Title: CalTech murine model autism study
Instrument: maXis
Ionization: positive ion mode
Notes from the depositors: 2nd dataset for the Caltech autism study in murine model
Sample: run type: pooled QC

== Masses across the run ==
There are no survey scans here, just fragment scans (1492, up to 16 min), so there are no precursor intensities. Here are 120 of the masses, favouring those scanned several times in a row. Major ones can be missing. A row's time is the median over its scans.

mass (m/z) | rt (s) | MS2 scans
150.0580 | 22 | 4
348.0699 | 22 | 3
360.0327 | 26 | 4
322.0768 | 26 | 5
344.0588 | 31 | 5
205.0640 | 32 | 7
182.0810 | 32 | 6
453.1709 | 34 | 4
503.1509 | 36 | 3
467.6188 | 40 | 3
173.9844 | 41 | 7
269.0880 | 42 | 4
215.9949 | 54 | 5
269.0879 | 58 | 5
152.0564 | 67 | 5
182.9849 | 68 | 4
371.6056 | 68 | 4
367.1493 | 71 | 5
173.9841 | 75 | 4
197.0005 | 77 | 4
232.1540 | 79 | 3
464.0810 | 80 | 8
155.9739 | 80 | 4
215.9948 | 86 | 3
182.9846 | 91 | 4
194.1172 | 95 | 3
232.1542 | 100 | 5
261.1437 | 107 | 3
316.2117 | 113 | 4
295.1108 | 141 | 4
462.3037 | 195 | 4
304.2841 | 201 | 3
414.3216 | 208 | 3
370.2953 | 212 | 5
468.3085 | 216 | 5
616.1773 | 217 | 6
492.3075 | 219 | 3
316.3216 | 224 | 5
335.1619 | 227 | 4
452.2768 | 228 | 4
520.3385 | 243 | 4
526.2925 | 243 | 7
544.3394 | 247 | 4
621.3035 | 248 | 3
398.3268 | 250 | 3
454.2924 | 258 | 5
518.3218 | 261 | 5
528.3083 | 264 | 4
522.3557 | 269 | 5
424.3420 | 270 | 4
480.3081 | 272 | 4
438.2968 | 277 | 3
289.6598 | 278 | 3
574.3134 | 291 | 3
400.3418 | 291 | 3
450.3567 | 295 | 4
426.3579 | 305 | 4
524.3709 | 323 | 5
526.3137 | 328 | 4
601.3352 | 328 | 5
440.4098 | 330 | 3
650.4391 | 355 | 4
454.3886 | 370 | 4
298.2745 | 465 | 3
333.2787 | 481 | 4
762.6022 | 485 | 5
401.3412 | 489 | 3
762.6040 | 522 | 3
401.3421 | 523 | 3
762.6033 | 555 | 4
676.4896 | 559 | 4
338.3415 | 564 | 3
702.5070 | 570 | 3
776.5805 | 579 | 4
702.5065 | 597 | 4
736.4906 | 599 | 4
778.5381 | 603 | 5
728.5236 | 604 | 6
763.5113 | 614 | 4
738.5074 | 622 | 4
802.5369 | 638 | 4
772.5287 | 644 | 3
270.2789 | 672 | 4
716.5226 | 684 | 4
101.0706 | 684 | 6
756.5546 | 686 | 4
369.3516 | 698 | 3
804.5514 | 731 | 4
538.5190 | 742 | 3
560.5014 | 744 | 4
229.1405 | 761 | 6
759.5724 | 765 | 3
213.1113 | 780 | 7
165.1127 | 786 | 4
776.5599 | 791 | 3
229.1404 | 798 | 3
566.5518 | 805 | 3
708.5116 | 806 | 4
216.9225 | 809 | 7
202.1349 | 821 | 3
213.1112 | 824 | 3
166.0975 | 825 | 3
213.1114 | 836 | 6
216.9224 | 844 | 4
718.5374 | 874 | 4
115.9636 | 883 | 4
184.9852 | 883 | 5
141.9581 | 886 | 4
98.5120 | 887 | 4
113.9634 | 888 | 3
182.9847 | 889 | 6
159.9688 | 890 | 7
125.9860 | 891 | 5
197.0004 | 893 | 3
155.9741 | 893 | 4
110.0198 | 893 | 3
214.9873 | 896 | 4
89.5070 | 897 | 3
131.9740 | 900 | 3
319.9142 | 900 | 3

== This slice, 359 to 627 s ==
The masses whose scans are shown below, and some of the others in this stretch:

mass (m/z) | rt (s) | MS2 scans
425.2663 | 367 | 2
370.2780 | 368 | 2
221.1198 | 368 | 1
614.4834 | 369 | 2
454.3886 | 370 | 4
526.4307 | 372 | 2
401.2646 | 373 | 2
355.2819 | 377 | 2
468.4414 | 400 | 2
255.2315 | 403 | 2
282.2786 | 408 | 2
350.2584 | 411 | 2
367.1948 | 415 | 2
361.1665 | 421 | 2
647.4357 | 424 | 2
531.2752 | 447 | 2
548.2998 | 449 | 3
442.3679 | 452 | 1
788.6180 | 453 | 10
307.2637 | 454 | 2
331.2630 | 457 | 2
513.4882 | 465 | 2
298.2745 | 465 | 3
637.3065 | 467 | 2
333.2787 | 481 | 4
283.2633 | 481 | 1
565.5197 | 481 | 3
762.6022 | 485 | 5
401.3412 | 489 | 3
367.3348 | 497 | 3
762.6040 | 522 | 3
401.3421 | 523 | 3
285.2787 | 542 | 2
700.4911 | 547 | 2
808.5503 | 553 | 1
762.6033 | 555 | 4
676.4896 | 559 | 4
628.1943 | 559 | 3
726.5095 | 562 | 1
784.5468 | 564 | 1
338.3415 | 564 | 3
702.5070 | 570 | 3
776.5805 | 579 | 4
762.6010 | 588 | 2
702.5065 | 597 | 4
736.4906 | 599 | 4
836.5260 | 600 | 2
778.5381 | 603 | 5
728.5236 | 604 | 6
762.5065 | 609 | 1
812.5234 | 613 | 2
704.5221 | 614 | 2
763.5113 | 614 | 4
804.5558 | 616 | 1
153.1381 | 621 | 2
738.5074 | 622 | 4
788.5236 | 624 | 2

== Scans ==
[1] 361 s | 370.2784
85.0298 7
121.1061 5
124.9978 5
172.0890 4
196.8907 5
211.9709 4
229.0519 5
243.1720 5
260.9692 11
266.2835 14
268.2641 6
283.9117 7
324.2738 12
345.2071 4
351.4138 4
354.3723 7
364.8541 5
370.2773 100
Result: Precursor loses CH2O2 to 324.2738.

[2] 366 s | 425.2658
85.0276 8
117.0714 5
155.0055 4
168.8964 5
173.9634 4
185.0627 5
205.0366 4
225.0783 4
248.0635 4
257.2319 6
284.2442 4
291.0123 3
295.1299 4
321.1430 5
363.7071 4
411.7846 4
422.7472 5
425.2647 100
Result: Ion formula probably C27H37O4+. This scan alone may not settle the call.

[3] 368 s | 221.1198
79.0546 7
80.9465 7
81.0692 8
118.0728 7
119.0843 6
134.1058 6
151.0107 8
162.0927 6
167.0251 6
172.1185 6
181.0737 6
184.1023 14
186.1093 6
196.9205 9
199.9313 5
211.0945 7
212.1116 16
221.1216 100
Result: No confident match or formula.

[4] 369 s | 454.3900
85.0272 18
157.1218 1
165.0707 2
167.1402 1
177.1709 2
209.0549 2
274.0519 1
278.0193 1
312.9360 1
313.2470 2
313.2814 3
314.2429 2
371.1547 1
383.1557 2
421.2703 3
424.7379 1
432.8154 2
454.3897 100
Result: Ion formula probably C27H52NO4+.

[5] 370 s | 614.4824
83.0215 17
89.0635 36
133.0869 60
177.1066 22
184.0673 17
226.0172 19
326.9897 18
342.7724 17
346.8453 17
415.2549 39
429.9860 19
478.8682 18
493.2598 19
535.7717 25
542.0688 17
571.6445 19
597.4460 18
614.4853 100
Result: Ion formula probably C31H68NO10+. Much of the strong signal is not assigned to this ion.

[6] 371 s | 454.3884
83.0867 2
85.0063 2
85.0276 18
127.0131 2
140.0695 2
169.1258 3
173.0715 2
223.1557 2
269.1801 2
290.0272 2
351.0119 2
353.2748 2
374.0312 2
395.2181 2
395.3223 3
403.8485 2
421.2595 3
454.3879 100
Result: Ion formula probably C27H52NO4+. (p = 0.58). Class: Fatty Acyls.
Peak assignments: 85.0276 C4H5O2+; 140.0695 C7H10NO2+; 454.3879 precursor

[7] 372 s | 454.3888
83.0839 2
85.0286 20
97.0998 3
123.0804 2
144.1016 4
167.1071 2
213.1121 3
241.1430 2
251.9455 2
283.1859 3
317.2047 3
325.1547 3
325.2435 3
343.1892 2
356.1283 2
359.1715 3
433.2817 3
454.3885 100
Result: Ion formula probably C27H52NO4+.

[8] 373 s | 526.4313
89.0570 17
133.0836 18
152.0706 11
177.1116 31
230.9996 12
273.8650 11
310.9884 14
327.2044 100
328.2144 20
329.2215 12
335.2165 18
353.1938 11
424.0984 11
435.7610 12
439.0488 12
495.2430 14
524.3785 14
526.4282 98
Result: Ion formula probably C27H60NO8+. The call may need more than this one scan.

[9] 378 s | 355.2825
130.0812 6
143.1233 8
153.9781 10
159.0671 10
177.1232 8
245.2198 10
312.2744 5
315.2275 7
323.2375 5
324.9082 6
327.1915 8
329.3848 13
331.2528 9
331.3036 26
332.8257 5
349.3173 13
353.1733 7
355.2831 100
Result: Ion formula probably C21H39O4+. This scan alone may not settle the call.

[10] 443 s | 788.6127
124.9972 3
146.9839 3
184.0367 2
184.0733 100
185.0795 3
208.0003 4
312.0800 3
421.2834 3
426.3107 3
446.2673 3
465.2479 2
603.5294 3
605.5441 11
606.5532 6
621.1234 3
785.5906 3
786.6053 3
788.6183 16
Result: Likely formula C44H86NO8P ([M+H]+, ion C44H87NO8P+). (p = 0.92). Class: Glycerophospholipids.
Peak assignments: 184.0733 C5H15NO4P+; 208.0003 C5H7NO6P+; 788.6183 precursor

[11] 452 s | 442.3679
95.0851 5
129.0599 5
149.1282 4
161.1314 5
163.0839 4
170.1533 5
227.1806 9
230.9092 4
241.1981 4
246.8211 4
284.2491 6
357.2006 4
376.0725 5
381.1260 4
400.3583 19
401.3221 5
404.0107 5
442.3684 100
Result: Ion formula probably C29H48NO2+.

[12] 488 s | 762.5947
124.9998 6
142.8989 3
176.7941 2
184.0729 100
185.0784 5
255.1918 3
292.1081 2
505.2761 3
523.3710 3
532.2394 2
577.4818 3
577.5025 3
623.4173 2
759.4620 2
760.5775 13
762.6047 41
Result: Likely the lipid PC 34:0 (C42H84NO8P, [M+H]+). This scan alone may not settle the call. (p = 0.86).
Peak assignments: 124.9998 C2H6O4P+; 184.0729 C5H15NO4P+; 762.6047 precursor

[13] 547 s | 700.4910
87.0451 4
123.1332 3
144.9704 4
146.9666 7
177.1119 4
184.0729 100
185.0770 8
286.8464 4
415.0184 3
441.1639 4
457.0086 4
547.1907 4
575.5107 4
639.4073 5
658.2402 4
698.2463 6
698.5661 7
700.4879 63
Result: phosphatidylcholine; PC 30:3; C38H70NO8P; [M+H]+. Sum composition; the individual chains are not resolved.
Peak assignments: 184.0729 C5H15NO4P+; 700.4879 precursor

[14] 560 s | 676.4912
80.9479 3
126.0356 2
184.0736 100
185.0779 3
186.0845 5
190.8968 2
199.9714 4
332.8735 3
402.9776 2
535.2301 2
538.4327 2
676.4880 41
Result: phosphatidylcholine; PC 28:1; C36H70NO8P; [M+H]+.
Peak assignments: 184.0736 C5H15NO4P+; 676.4880 precursor

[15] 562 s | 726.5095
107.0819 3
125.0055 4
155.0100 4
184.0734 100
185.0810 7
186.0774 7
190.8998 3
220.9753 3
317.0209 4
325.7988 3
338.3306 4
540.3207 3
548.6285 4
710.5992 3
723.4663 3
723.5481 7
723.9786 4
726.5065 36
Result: [M+H]+ of PC 32:4, C40H72NO8P (rule-based lipid annotation).
Peak assignments: 184.0734 C5H15NO4P+; 185.0810 C9H13O4+; 726.5065 precursor

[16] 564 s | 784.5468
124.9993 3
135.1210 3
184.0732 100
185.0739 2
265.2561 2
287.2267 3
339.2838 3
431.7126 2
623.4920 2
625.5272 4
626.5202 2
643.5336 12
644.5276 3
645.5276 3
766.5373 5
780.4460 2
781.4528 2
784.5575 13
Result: Composition C43H79NO9P+; not identified further. (p = 0.91). Class: Glycerophospholipids.
Peak assignments: 184.0732 C5H15NO4P+; 766.5373 C43H77NO8P+ (H2O lost)

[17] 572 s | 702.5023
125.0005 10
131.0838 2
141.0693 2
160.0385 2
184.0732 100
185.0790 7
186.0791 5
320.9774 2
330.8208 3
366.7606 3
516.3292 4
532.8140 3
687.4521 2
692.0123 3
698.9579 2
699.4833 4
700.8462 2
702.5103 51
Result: phosphatidylcholine; PC 30:2; C38H72NO8P; [M+H]+. Only the total of carbons and double bonds is known.
Peak assignments: 125.0005 C2H6O4P+; 184.0732 C5H15NO4P+; 702.5103 precursor

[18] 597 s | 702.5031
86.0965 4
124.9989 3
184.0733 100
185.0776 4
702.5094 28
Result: phosphatidylcholine; PC 30:2; C38H72NO8P; [M+H]+.
Peak assignments: 86.0965 C5H12N+; 184.0733 C5H15NO4P+; 702.5094 precursor

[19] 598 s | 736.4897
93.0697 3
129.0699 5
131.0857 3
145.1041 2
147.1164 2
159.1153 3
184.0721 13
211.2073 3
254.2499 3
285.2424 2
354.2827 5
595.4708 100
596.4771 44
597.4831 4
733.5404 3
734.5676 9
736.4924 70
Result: Composition C41H71NO8P+; not identified further. (p = 0.99). Class: Glycerophospholipids.
Peak assignments: 129.0699 C10H9+; 184.0721 C5H15NO4P+; 595.4708 C39H63O4+; 736.4924 precursor

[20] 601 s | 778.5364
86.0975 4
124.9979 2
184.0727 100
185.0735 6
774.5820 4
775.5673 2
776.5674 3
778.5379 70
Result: [M+H]+ of PC 36:6, C44H76NO8P (rule-based lipid annotation). Only the total of carbons and double bonds is known.
Peak assignments: 184.0727 C5H15NO4P+; 778.5379 precursor

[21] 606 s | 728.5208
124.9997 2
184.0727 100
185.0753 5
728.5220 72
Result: Level 3: PC 32:3 | C40H74NO8P | [M+H]+.
Peak assignments: 184.0727 C5H15NO4P+; 728.5220 precursor

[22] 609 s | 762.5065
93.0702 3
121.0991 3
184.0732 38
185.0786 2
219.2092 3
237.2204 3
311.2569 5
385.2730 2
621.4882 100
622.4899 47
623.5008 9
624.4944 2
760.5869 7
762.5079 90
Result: Composition C43H73NO8P+; not identified further. (p = 0.99). Class: Glycerophospholipids.
Peak assignments: 184.0732 C5H15NO4P+; 311.2569 C19H35O3+; 621.4882 C41H65O4+; 623.5008 C41H67O4+; 762.5079 precursor

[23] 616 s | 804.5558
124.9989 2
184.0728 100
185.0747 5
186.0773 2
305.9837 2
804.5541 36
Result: Lipid: PC 38:7 (C46H78NO8P, [M+H]+). Sum composition; the individual chains are not resolved.
Peak assignments: 184.0728 C5H15NO4P+; 804.5541 precursor

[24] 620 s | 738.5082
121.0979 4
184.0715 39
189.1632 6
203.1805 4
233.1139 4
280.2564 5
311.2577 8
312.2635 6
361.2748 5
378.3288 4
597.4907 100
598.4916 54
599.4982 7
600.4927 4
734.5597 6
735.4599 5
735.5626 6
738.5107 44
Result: Composition C41H73NO8P+; not identified further.

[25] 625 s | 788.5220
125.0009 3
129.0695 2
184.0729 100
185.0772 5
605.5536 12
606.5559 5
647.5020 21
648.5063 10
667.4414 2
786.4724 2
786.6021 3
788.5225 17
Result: Composition C45H75NO8P+; not identified further. (p = 0.92). Class: Glycerophospholipids.
Peak assignments: 184.0729 C5H15NO4P+; 605.5536 C42H71NO+•; 647.5020 C43H67O4+; 788.5225 precursor

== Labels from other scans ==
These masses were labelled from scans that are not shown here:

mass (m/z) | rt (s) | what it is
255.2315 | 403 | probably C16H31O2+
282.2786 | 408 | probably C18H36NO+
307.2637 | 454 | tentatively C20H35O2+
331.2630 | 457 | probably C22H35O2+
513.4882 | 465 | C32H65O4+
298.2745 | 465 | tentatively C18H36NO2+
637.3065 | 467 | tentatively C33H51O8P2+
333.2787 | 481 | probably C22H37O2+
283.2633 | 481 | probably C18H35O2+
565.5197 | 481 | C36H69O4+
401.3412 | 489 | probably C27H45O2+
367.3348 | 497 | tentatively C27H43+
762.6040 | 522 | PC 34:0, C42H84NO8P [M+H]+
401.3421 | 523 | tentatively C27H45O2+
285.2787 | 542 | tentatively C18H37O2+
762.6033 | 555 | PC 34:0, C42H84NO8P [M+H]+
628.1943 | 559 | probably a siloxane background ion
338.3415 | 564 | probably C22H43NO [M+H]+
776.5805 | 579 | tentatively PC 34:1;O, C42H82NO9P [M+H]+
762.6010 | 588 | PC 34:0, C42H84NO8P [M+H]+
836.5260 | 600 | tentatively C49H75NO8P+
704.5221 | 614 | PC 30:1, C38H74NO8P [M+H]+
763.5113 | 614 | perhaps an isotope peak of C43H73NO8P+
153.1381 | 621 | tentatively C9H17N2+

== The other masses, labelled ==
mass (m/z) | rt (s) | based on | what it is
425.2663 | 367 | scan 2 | tentatively C27H37O4+
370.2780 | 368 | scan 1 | unknown
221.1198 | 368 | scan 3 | unknown
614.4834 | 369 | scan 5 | tentatively C31H68NO10+ (the spectrum may be mixed)
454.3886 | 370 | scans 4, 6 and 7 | tentatively C27H52NO4+
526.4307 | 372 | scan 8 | tentatively C27H60NO8+
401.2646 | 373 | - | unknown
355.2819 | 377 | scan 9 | tentatively C21H39O4+
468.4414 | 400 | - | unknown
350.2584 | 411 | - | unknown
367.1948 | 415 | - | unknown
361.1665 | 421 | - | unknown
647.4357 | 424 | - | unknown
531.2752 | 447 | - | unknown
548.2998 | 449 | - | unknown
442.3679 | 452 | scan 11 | tentatively C29H48NO2+
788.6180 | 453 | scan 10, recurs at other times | probably C44H86NO8P [M+H]+ (perhaps background, or a peak's tail)
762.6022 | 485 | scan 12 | likely PC 34:0, C42H84NO8P [M+H]+
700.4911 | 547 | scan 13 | PC 30:3, C38H70NO8P [M+H]+
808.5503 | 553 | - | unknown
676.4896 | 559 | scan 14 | PC 28:1, C36H70NO8P [M+H]+
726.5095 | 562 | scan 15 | PC 32:4, C40H72NO8P [M+H]+
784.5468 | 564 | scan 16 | C43H79NO9P+
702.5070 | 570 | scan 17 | PC 30:2, C38H72NO8P [M+H]+
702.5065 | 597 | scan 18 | PC 30:2, C38H72NO8P [M+H]+
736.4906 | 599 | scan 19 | C41H71NO8P+
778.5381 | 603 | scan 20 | PC 36:6, C44H76NO8P [M+H]+
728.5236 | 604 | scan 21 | PC 32:3, C40H74NO8P [M+H]+
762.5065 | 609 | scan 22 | C43H73NO8P+
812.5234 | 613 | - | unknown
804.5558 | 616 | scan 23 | PC 38:7, C46H78NO8P [M+H]+
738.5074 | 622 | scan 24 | probably C41H73NO8P+
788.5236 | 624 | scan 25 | C45H75NO8P+